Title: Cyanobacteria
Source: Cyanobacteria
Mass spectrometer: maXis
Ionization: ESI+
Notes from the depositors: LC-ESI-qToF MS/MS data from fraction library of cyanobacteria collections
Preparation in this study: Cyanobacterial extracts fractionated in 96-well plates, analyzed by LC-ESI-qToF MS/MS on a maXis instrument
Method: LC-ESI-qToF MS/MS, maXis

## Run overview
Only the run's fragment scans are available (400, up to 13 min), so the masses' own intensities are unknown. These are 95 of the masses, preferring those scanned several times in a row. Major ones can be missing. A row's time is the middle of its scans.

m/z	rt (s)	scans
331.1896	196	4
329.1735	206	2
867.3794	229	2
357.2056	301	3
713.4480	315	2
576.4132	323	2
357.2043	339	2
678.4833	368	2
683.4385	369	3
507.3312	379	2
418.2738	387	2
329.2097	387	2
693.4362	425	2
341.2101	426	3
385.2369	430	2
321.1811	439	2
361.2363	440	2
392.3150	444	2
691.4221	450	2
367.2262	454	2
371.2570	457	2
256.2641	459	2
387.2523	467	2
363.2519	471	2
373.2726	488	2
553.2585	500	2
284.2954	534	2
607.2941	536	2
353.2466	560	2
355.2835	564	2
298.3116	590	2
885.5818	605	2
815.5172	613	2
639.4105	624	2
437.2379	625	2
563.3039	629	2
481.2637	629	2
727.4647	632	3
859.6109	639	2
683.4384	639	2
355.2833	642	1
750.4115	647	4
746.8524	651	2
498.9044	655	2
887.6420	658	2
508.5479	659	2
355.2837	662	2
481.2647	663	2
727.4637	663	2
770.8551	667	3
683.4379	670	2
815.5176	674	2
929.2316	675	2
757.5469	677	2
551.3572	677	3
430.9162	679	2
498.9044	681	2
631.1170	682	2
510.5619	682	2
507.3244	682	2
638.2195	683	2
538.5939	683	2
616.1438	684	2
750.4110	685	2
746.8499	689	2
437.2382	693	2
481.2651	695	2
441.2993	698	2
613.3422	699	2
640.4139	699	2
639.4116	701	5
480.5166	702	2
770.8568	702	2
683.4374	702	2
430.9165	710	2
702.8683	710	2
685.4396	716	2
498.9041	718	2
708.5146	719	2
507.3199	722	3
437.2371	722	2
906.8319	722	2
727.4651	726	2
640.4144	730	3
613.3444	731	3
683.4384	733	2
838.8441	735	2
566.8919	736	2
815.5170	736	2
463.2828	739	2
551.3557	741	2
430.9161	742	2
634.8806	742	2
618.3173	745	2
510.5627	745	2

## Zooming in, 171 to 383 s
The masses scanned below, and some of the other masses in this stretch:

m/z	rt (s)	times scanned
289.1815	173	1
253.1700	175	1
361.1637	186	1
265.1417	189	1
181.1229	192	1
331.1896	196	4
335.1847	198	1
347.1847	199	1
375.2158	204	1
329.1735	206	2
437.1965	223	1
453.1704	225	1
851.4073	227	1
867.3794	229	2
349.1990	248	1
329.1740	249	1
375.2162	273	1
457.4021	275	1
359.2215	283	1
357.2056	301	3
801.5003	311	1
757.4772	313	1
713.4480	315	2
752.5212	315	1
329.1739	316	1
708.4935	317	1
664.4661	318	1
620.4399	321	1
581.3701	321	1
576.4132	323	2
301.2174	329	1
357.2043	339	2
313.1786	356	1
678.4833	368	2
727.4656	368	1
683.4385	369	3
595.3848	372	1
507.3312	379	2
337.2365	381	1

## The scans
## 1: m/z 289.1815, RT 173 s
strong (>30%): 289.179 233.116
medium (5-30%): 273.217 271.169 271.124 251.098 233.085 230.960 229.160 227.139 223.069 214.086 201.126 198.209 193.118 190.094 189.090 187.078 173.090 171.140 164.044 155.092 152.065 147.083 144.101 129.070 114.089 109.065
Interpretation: Best ion formula, uncertain: C18H25O3+.

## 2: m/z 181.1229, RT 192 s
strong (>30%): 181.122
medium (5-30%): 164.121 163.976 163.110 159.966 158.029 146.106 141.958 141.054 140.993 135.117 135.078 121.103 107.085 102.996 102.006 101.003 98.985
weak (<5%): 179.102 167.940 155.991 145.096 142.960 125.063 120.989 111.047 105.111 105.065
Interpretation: [M+H]+ of C11H16O2; best candidate, uncertain: Dihydroactinidiolide, CC1(C)CCCC2(C)OC(=O)C=C12.

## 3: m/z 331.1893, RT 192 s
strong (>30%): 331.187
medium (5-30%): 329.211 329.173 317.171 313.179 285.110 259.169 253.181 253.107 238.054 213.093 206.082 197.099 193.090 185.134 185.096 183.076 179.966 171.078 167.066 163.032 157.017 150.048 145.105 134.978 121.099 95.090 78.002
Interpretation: Best ion formula, uncertain: C20H27O4+.

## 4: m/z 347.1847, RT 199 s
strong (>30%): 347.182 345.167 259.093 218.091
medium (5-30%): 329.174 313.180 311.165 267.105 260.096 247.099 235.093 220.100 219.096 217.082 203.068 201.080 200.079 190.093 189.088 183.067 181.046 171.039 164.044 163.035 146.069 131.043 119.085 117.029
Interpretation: Best ion formula, uncertain: C20H27O5+. This scan alone may not settle the call. Some main peaks are unassigned, so the spectrum may be mixed.

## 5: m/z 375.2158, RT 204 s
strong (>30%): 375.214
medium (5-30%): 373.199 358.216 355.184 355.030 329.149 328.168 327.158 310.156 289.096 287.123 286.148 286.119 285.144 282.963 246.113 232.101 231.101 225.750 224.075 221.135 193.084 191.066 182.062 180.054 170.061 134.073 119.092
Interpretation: Best ion formula, uncertain: C22H31O5+. This scan alone may not settle the call.

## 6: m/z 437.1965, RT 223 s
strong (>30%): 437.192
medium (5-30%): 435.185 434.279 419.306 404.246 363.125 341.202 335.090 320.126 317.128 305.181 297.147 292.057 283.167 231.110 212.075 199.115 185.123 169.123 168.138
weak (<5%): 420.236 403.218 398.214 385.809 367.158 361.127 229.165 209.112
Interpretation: Best ion formula, uncertain: C24H30NaO6+. This ion alone may not settle the call.

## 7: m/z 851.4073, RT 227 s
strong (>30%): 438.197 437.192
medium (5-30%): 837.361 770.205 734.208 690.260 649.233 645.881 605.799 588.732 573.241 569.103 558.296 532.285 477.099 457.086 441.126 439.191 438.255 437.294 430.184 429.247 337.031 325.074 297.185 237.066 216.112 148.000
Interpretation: Best ion formula, uncertain: C48H60NaO12+. This scan alone may not settle the call. (p = 0.73).
Assigned peaks:
- 437.294 C25H41O6+
- 569.103 C29H22NaO11+

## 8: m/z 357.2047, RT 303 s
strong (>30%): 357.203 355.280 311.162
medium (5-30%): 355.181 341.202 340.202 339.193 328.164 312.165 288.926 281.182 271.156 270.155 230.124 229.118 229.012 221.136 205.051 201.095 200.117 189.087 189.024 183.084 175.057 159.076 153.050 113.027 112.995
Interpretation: Best ion formula, uncertain: C20H30NaO4+. This scan alone may not settle the call. (p = 0.72).
Assigned peaks:
- 159.076 C9H12NaO+
- 189.087 C10H14NaO2+
- 229.118 C13H18NaO2+
- 311.162 C18H24NaO3+
- 339.193 C20H28NaO3+
- 357.203 C20H30NaO4+ (precursor)

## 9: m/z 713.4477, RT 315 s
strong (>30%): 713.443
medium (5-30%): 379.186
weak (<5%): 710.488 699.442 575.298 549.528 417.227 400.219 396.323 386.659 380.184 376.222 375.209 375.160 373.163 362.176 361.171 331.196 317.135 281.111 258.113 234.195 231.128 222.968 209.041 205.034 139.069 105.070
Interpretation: Best ion formula, uncertain: C36H66NaO12+. This ion alone may not settle the call. (p = 0.71).
Assigned peaks:
- 105.070 C8H9+
- 205.034 C7H9O7+
- 361.171 C13H29O11+
- 575.298 C26H48NaO12+
- 713.443 C36H66NaO12+ (precursor)

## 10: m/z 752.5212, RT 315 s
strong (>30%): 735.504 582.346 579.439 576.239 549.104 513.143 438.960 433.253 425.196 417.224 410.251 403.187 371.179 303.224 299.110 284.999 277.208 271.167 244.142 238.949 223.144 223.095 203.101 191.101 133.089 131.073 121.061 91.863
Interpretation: Best ion formula, uncertain: C44H72NaO8+. The selected precursor is its M+1 isotope peak. (p = 0.52)

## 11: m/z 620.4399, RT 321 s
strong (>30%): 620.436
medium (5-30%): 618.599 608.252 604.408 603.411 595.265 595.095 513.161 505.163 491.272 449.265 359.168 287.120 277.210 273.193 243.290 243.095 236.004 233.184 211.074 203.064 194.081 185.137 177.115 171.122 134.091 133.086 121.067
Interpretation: Composition C32H62NO10+; not identified further. This scan alone may not settle the call.

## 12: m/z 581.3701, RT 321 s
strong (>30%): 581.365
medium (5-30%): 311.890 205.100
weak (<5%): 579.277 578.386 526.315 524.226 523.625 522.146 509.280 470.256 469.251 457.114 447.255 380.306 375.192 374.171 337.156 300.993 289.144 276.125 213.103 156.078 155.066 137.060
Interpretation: Best ion formula, uncertain: C30H54NaO9+. This ion alone may not settle the call.

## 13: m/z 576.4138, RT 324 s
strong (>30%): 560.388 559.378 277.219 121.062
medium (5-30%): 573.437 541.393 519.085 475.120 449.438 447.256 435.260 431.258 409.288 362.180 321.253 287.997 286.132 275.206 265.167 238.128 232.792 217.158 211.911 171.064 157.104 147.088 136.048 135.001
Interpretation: Composition C30H58NO9+; not identified further. This scan alone may not settle the call. (p = 0.96).
Assigned peaks:
- 171.064 C8H11O4+
- 217.158 C15H21O+
- 238.128 C9H20NO6+
- 277.219 C18H29O2+
- 362.180 C16H28NO8+
- 435.260 C21H39O9+
- 447.256 C22H39O9+
- 559.378 C30H55O9+

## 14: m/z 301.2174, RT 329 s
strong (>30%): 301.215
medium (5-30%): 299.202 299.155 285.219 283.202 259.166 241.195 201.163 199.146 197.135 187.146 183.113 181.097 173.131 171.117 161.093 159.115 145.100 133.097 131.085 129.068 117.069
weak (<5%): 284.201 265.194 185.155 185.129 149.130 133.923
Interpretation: Composition C20H29O2+; not identified further.

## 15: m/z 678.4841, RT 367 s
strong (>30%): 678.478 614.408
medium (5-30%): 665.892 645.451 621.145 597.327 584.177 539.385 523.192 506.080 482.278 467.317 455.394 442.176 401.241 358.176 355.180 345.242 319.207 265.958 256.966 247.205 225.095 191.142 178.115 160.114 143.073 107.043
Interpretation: Best ion formula, uncertain: C35H68NO11+. This scan alone may not settle the call.

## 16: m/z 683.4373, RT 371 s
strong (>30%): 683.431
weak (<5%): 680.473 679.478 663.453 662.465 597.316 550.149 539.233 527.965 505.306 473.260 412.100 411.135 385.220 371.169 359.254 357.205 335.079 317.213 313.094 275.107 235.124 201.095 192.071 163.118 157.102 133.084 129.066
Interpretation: Best ion formula, uncertain: C35H64NaO11+. This ion alone may not settle the call.

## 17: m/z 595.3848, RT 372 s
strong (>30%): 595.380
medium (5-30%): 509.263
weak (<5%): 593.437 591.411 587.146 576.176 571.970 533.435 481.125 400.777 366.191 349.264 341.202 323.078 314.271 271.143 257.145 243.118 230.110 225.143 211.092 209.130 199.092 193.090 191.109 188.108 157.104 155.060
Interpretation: Best ion formula, uncertain: C31H56NaO9+. This ion alone may not settle the call.

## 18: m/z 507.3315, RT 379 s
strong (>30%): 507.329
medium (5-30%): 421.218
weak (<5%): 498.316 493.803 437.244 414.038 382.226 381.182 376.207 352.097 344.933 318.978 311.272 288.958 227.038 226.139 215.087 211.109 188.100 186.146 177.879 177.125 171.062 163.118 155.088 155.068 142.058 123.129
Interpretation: Best ion formula, uncertain: C29H47O7+. This scan alone may not settle the call.

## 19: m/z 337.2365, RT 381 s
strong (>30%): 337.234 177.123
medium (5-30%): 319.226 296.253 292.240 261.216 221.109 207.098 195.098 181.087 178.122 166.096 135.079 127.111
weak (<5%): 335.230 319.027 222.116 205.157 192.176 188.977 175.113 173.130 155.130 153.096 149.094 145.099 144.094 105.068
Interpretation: Best ion formula, uncertain: C20H33O4+. Some main peaks are unassigned, so the spectrum may be mixed.

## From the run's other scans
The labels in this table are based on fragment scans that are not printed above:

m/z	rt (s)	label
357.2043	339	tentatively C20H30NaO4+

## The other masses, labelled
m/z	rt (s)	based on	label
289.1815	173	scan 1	tentatively C18H25O3+
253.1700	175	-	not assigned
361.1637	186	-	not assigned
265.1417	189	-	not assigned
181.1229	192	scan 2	tentatively Dihydroactinidiolide, C11H16O2 [M+H]+
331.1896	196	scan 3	tentatively C20H27O4+
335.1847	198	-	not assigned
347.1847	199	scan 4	tentatively C20H27O5+ (the spectrum may be mixed)
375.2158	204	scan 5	tentatively C22H31O5+
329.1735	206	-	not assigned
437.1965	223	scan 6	tentatively C24H30NaO6+
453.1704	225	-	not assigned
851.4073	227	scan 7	tentatively C48H60NaO12+
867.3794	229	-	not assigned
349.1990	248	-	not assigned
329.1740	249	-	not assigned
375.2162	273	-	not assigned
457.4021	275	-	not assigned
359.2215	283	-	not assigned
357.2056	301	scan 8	tentatively C20H30NaO4+
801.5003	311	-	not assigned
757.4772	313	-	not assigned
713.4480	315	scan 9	tentatively C36H66NaO12+
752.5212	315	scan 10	perhaps an isotope peak of C44H72NaO8+
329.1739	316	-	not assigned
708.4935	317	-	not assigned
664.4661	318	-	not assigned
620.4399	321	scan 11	probably C32H62NO10+
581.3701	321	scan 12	tentatively C30H54NaO9+
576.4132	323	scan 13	probably C30H58NO9+
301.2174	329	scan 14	probably C20H29O2+
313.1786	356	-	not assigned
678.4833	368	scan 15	tentatively C35H68NO11+
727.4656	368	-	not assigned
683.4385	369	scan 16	tentatively C35H64NaO11+
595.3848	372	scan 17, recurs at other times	tentatively C31H56NaO9+ (perhaps background, or a peak's tail)
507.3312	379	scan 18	tentatively C29H47O7+
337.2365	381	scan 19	tentatively C20H33O4+ (the spectrum may be mixed)